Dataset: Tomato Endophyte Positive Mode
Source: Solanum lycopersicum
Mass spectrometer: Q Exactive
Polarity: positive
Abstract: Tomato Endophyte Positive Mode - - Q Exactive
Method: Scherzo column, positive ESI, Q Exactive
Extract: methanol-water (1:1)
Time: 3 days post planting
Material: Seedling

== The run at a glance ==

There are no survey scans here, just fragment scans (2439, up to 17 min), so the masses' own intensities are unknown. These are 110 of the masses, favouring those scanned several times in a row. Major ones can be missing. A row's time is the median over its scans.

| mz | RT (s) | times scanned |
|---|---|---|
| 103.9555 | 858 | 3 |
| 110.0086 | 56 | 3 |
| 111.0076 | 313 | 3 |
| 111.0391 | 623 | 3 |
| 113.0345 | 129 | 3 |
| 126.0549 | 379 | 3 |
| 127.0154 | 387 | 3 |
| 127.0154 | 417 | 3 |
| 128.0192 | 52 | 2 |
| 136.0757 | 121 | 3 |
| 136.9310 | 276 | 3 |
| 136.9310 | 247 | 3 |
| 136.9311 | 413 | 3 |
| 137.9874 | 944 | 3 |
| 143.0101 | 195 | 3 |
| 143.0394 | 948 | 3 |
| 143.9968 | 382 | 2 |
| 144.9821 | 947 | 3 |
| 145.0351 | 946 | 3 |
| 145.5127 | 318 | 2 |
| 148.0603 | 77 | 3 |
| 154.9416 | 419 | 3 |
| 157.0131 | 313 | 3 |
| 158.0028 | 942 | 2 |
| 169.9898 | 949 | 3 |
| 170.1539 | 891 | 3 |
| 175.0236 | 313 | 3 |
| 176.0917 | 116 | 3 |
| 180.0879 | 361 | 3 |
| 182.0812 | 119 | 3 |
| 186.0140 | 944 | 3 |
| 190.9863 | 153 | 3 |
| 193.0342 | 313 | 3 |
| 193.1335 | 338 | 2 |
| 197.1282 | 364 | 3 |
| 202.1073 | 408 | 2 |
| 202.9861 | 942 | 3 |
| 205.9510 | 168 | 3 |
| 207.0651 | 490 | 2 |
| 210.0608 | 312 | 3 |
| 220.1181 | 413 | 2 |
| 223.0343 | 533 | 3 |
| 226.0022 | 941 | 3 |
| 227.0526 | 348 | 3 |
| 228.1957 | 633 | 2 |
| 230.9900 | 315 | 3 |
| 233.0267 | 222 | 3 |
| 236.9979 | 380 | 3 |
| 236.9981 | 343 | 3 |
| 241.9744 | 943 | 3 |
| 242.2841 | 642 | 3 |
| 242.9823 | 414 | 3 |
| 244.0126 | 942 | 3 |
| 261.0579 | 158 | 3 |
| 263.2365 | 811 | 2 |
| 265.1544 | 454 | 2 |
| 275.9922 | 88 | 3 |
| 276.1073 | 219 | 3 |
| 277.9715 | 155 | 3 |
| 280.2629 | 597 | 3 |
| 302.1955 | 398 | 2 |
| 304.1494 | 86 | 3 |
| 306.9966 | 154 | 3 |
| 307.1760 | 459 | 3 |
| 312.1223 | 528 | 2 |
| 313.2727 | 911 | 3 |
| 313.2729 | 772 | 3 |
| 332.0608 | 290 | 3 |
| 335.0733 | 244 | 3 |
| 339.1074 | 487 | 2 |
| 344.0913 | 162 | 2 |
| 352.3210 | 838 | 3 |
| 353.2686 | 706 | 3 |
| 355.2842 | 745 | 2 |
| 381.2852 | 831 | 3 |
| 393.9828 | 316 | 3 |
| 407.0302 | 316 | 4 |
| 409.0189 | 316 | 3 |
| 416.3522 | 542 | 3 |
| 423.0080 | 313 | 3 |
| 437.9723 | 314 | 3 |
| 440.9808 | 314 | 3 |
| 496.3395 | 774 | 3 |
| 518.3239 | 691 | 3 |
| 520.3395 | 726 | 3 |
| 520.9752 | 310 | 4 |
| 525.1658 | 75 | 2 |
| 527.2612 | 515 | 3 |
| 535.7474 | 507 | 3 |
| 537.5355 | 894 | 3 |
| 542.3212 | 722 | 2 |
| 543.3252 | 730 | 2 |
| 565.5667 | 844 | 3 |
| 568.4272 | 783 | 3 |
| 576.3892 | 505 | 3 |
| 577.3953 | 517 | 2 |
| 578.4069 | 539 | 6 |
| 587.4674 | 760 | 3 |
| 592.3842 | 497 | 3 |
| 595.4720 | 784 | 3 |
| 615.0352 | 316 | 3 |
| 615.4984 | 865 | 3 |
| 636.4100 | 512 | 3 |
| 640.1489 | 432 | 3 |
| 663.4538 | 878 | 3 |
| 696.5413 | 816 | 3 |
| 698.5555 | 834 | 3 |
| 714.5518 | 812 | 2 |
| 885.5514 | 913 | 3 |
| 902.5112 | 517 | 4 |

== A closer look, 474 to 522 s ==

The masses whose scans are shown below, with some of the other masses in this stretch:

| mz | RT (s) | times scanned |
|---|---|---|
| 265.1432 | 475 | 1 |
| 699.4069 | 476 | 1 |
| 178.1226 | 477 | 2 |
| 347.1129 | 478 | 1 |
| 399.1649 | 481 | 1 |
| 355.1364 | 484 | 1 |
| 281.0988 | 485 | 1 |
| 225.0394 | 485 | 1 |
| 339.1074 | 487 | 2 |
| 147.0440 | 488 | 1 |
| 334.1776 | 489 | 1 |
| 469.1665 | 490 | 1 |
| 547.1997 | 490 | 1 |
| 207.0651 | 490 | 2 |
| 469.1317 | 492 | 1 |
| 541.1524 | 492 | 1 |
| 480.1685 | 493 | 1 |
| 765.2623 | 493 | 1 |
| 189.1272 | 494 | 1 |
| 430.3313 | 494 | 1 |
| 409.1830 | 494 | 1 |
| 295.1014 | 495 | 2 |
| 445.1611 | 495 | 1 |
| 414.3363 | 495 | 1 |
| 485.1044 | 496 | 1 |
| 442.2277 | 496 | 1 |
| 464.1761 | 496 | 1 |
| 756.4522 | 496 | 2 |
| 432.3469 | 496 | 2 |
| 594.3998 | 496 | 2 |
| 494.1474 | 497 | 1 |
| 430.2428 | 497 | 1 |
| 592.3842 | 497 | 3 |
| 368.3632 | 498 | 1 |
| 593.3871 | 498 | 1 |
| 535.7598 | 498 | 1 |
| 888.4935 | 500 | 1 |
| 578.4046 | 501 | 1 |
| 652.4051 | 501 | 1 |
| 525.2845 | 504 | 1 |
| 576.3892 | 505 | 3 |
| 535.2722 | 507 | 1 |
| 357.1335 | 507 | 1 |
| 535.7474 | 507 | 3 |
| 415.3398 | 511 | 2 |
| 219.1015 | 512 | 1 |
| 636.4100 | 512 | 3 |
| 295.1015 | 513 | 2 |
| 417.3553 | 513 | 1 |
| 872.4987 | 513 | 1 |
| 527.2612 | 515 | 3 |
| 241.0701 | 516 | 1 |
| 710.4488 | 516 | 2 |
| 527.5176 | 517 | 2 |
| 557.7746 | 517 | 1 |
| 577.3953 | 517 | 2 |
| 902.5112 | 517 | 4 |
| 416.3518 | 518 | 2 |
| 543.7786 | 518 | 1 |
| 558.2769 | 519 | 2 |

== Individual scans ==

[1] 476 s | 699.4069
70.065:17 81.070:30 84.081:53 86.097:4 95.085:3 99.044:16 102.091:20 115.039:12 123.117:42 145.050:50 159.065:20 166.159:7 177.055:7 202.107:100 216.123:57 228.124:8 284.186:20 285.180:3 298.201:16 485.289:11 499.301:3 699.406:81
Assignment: Low-mass fragments fit 166.159 C11H20N+, 159.065 C7H11O4+, 145.050 C6H9O4+, 123.117 C9H15+, 115.039 C5H7O3+, 102.091 C5H12NO+, 99.044 C5H7O2+, 84.081 C5H10N+, 81.070 C6H9+, 70.065 C4H8N+. Candidate ion formulas, none certain: C35H59N2O12+ 0.17.

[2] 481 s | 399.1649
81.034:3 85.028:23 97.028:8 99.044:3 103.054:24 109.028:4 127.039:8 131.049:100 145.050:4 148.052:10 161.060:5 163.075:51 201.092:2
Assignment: [M+H-H2O]+ of C19H28O10; a weak lead is COc1cc(C=CCO)ccc1OC(CO)COC1OC(CO)C(O)C(O)C1O or something close to it.
Structure candidates for C19H28O10 [M+H-H2O]+, most likely first: COc1cc(C=CCO)ccc1OC(CO)COC1OC(CO)C(O)C(O)C1O 14% | COc1cc(C=CCOC(CO)COC2OC(CO)C(O)C(O)C2O)ccc1O 4% | other 82%
Peak assignments: 85.028 C4H5O2+ | 97.028 C5H5O2+ | 103.054 C8H7+ | 127.039 C6H7O3+ | 131.049 C9H7O+ | 145.050 C6H9O4+ | 161.060 C10H9O2+ | 163.075 C10H11O2+

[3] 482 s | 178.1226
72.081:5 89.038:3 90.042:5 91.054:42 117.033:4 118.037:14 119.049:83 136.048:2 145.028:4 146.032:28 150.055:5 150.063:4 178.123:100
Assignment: Composition C11H16NO+; not identified further. A better scan would help confirm this.
Peak assignments: 72.081 C4H10N+ | 91.054 C7H7+ (loss of C4H9NO) | 119.049 C8H7O+ (loss of C3H9N) | 178.123 precursor

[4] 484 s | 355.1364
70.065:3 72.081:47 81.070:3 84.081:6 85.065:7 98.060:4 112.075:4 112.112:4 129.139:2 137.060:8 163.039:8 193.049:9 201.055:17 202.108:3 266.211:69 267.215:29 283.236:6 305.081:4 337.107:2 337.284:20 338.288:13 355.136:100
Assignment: Low-mass fragments fit 112.112 C7H14N+, 112.075 C6H10NO+, 98.060 C5H8NO+, 85.065 C5H9O+, 84.081 C5H10N+, 72.081 C4H10N+.

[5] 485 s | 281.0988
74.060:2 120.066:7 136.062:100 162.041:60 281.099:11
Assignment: [M+H]+ of C10H12N6O4; best candidate, uncertain: 3-hydroxy-2-(7H-purin-6-ylcarbamoylamino)butanoic acid, CC(O)C(NC(=O)Nc1ncnc2nc[nH]c12)C(=O)O.
Structure candidates for C10H12N6O4 [M+H]+, most likely first: 3-hydroxy-2-(7H-purin-6-ylcarbamoylamino)butanoic acid, CC(O)C(NC(=O)Nc1ncnc2nc[nH]c12)C(=O)O 66% | other 34%
Peak assignments: 120.066 C4H10NO3+ | 136.062 C5H6N5+ | 162.041 C6H4N5O+ | 281.099 precursor

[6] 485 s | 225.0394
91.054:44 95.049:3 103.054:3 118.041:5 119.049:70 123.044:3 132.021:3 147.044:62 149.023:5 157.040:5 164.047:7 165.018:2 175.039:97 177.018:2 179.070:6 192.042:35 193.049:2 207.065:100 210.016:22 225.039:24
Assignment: Composition C10H9O6+; not identified further. A better scan would help confirm this.

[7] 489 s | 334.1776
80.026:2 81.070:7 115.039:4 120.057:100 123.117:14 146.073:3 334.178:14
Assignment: Likely formula C16H28ClNO4 ([M+H]+, ion C16H29ClNO4+).
Structure candidates for C16H28ClNO4 [M+H]+, most likely first: CC1(C)CC(OC(=O)CCCC(=O)O)CC(C)(C)N1CCCl (in silico) 14% | other 86%
Peak assignments: 81.070 C6H9+ | 115.039 C5H7O3+ | 120.057 C5H11ClN+ | 123.117 C9H15+ | 334.178 precursor

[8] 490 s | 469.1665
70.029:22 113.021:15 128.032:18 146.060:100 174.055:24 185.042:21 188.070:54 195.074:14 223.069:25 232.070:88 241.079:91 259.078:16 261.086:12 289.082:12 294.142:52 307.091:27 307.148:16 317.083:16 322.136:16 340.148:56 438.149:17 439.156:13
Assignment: Precursor loses CH2O to 439.156. Low-mass fragments fit 70.029 C3H4NO+.

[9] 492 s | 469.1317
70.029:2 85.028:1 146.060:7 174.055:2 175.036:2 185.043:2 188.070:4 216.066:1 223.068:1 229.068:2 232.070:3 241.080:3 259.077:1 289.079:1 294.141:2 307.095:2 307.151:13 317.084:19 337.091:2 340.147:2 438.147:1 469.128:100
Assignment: Precursor loses C5H8O4 to 337.091. Low-mass fragments fit 70.029 C3H4NO+.

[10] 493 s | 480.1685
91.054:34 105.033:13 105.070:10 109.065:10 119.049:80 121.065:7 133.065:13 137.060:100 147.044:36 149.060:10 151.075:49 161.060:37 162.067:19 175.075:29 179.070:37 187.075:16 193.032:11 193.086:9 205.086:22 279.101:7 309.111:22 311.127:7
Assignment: Tentative composition C23H30NO8S+.
Peak assignments: 91.054 C7H7+ | 105.033 C7H5O+ | 105.070 C8H9+ | 109.065 C7H9O+ | 119.049 C8H7O+ | 121.065 C8H9O+ | 133.065 C9H9O+ | 137.060 C8H9O2+ | 147.044 C9H7O2+ | 149.060 C9H9O2+ | 151.075 C9H11O2+ | 161.060 C10H9O2+ | 162.067 C10H10O2+• | 175.075 C11H11O2+ | 179.070 C10H11O3+ | 187.075 C12H11O2+ | 193.032 C10H9O2S+ | 193.086 C11H13O3+ | 205.086 C12H13O3+ | 279.101 C18H15O3+ | 309.111 C19H17O4+ | 311.127 C19H19O4+

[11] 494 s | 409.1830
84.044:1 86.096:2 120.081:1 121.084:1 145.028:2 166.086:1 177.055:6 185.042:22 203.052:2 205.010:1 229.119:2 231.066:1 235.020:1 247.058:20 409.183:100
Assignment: Tentative composition C19H30NaO8+. Possibly formed in the source.
Peak assignments: 145.028 C9H5O2+ | 177.055 C10H9O3+ | 185.042 C6H10NaO5+ | 203.052 C6H12NaO6+ | 229.119 C13H18NaO2+ | 247.058 C11H12NaO5+ | 409.183 precursor

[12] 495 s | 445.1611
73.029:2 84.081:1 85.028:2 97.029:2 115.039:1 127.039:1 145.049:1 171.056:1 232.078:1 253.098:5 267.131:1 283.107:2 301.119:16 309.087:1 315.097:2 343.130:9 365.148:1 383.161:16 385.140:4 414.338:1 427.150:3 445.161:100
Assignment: Reads as metal adduct ion.

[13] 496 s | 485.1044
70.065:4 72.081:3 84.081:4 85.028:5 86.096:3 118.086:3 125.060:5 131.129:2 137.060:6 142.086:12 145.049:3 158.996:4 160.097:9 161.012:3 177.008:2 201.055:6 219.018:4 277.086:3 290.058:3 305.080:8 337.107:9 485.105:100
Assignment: Low-mass fragments fit 160.097 C7H14NO3+, 142.086 C7H12NO2+, 131.129 C5H15N4+, 125.060 C7H9O2+, 118.086 C5H12NO2+, 86.096 C5H12N+, 85.028 C4H5O2+, 84.081 C5H10N+, 72.081 C4H10N+, 70.065 C4H8N+.

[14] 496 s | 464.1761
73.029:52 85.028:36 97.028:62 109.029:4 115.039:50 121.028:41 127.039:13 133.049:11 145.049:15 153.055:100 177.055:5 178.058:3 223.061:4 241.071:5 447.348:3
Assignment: Neutral formula C19H26O12 ([M+NH4]+); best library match Gaultherin, SMILES COC(=O)c1ccccc1OC1OC(COC2OCC(O)C(O)C2O)C(O)C(O)C1O. Stereochemistry is not determined. Belongs to Organic oxygen compounds / Organooxygen compounds.
Peak assignments: 73.029 C3H5O2+ | 85.028 C4H5O2+ | 97.028 C5H5O2+ | 109.029 C6H5O2+ | 115.039 C5H7O3+ | 121.028 C7H5O2+ | 127.039 C6H7O3+ | 133.049 C5H9O4+ | 145.049 C6H9O4+ | 153.055 C8H9O3+ | 223.061 C11H11O5+ | 241.071 C11H13O6+

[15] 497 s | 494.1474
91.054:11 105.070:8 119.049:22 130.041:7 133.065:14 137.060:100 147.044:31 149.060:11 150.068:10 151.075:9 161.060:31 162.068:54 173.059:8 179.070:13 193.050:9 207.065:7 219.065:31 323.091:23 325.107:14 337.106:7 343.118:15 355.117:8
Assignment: Tentative composition C23H28NO9S+.
Peak assignments: 91.054 C7H7+ | 105.070 C8H9+ | 119.049 C8H7O+ | 133.065 C9H9O+ | 137.060 C8H9O2+ | 147.044 C9H7O2+ | 149.060 C9H9O2+ | 151.075 C9H11O2+ | 161.060 C10H9O2+ | 162.068 C10H10O2+• | 173.059 C11H9O2+ | 179.070 C10H11O3+ | 193.050 C10H9O4+ | 207.065 C11H11O4+ | 219.065 C12H11O4+ | 323.091 C19H15O5+ | 325.107 C19H17O5+ | 337.106 C20H17O5+ | 343.118 C19H19O6+ | 355.117 C20H19O6+

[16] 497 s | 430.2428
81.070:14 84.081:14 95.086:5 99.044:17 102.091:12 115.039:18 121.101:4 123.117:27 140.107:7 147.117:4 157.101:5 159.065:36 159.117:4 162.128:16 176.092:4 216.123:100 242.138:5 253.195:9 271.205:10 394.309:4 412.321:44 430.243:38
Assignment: Likely COC(=O)CCC(=O)OCCN1C(C)(C)CC(OC(=O)CCC(=O)OC)CC1(C)C (C21H35NO8, [M+H]+).
Structure candidates for C21H35NO8 [M+H]+, most likely first: COC(=O)CCC(=O)OCCN1C(C)(C)CC(OC(=O)CCC(=O)OC)CC1(C)C 73% | other 27%
Peak assignments: 81.070 C6H9+ | 84.081 C5H10N+ tetrahydropyridinium (piperidine type) | 95.086 C7H11+ | 99.044 C5H7O2+ | 102.091 C5H12NO+ | 115.039 C5H7O3+ (*C(=O)CCC(=O)OC) | 123.117 C9H15+ | 140.107 C8H14NO+ | 157.101 C12H13+ | 159.065 C7H11O4+ (*CCOC(=O)CCC(=O)OC) | 162.128 C11H16N+ | 176.092 C7H14NO4+ | 216.123 C10H18NO4+ | 242.138 C12H20NO4+ | 253.195 C19H25+ | 271.205 C19H27O+ | 430.243 precursor

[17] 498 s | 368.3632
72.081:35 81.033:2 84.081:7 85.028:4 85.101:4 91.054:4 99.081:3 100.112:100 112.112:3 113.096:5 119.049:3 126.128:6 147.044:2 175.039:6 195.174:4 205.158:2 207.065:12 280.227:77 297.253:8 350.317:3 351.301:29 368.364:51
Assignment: Tentative composition C22H46N3O+. A better scan would help confirm this.
Structure candidates for C22H45N3O [M+H]+, most likely first: C=CCCCCCCCC(=O)N(CCCCN(C)C)CCCCN(C)C (in silico) 13% | other 87%
Peak assignments: 72.081 C4H10N+ | 84.081 C5H10N+ | 85.101 C6H13+ | 100.112 C6H14N+ | 113.096 C7H13O+ | 126.128 C8H16N+ | 368.364 precursor

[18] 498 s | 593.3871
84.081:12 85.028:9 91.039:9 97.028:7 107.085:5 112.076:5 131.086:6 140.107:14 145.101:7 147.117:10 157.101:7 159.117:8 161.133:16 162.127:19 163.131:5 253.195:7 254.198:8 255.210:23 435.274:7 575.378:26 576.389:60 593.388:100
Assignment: Likely formula C33H53NO8 ([M+H]+, ion C33H54NO8+). Class: Steroids and steroid derivatives. The selected precursor is its M+1 isotope peak.

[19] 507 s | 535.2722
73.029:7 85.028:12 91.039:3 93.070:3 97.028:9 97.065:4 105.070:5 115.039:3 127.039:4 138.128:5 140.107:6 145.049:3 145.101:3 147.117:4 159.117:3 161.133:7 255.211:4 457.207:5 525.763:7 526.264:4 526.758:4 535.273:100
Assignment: Low-mass fragments fit 161.133 C12H17+, 159.117 C12H15+, 147.117 C11H15+, 145.101 C11H13+, 140.107 C8H14NO+, 138.128 C9H16N+, 127.039 C6H7O3+, 115.039 C5H7O3+, 105.070 C8H9+, 97.065 C6H9O+, 97.028 C5H5O2+, 93.070 C7H9+, 91.039 C3H7O3+, 85.028 C4H5O2+, 73.029 C3H5O2+.

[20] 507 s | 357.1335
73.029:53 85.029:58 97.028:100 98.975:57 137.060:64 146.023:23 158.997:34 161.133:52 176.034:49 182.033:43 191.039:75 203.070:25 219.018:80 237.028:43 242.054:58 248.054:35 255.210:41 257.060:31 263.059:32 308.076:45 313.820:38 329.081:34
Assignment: Composition C20H21O6+; not identified further. A better scan would help confirm this. Some main peaks are unassigned, so the spectrum may be mixed.

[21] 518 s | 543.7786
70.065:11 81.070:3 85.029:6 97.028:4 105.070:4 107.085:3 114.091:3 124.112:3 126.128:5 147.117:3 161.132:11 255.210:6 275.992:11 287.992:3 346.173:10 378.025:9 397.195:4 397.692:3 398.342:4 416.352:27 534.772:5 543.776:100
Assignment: Low-mass fragments fit 161.132 C12H17+, 147.117 C11H15+, 126.128 C8H16N+, 124.112 C8H14N+, 114.091 C6H12NO+, 107.085 C8H11+, 105.070 C8H9+, 97.028 C5H5O2+, 85.029 C4H5O2+, 81.070 C6H9+, 70.065 C4H8N+.

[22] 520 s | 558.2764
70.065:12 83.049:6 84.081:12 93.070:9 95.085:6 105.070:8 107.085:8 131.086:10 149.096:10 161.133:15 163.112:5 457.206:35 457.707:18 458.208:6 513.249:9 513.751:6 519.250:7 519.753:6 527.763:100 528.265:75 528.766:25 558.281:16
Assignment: Precursor loses CH2O to 528.265. Low-mass fragments fit 163.112 C11H15O+, 161.133 C12H17+, 149.096 C10H13O+, 131.086 C10H11+, 107.085 C8H11+, 105.070 C8H9+, 95.085 C7H11+, 93.070 C7H9+, 84.081 C5H10N+, 83.049 C5H7O+, 70.065 C4H8N+.

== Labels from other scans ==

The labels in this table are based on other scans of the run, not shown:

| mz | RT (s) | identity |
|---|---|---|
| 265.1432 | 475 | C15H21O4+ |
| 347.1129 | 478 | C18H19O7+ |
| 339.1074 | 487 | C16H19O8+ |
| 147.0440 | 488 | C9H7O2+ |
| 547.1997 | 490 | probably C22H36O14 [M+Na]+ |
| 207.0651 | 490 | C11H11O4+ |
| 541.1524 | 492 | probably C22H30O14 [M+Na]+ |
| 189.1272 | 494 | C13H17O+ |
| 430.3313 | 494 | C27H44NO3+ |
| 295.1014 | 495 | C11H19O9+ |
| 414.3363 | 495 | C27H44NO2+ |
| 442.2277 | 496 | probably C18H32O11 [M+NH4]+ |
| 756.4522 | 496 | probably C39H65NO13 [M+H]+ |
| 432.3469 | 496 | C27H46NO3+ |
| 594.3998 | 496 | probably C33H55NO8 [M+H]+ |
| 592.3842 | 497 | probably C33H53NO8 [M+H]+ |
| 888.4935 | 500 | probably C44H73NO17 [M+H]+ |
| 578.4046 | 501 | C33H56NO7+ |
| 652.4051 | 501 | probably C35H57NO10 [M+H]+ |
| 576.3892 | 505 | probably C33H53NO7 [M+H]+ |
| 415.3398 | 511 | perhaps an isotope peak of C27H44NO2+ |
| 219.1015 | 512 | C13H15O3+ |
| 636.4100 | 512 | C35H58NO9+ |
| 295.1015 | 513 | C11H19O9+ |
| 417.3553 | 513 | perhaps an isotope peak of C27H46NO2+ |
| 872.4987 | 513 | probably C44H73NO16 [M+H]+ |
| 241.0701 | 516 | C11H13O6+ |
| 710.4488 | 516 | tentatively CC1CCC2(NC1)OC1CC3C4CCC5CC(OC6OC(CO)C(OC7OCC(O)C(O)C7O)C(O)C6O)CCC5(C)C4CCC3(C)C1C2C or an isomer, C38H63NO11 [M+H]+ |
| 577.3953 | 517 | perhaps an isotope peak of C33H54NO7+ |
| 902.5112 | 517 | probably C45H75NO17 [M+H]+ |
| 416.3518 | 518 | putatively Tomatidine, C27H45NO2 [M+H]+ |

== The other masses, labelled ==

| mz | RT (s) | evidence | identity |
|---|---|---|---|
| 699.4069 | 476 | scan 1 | unknown |
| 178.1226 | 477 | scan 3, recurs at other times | probably C11H16NO+ (perhaps background, or a peak's tail) |
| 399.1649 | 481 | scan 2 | tentatively COc1cc(C=CCO)ccc1OC(CO)COC1OC(CO)C(O)C(O)C1O or an isomer, C19H28O10 [M+H-H2O]+ |
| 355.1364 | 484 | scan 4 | unknown |
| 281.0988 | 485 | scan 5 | tentatively 3-hydroxy-2-(7H-purin-6-ylcarbamoylamino)butanoic acid, C10H12N6O4 [M+H]+ |
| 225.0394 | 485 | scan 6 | probably C10H9O6+ |
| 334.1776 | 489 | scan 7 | probably C16H28ClNO4 [M+H]+ |
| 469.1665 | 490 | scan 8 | unknown |
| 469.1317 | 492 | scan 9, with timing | probably [M+Na]+ of the molecule that gives 464.1761 (putatively Gaultherin or an isomer) |
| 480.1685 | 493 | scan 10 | tentatively C23H30NO8S+ |
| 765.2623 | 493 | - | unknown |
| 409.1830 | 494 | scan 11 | tentatively C19H30NaO8+ |
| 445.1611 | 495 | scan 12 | probably a metal adduct ion |
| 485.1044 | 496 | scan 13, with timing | probably [M+K]+ of the molecule that gives 464.1761 (putatively Gaultherin or an isomer) |
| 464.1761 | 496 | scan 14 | putatively Gaultherin or an isomer, C19H26O12 [M+NH4]+ |
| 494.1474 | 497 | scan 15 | tentatively C23H28NO9S+ |
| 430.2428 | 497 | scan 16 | likely COC(=O)CCC(=O)OCCN1C(C)(C)CC(OC(=O)CCC(=O)OC)CC1(C)C, C21H35NO8 [M+H]+, usually a lab contaminant |
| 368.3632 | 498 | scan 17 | tentatively C22H46N3O+ |
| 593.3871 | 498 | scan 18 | perhaps an isotope peak of C33H54NO8+ |
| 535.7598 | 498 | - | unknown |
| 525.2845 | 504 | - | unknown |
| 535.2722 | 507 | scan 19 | unknown |
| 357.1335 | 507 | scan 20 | probably C20H21O6+ (the spectrum may be mixed) |
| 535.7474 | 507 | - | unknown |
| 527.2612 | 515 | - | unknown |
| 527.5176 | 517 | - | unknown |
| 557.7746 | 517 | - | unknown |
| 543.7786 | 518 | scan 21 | unknown |
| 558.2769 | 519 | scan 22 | unknown |

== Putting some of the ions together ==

- At 496 s, 3 masses probably come from one molecule, putatively Gaultherin or an isomer (C19H26O12): 464.1761 [M+NH4]+, 469.1317 [M+Na]+ and 485.1044 [M+K]+.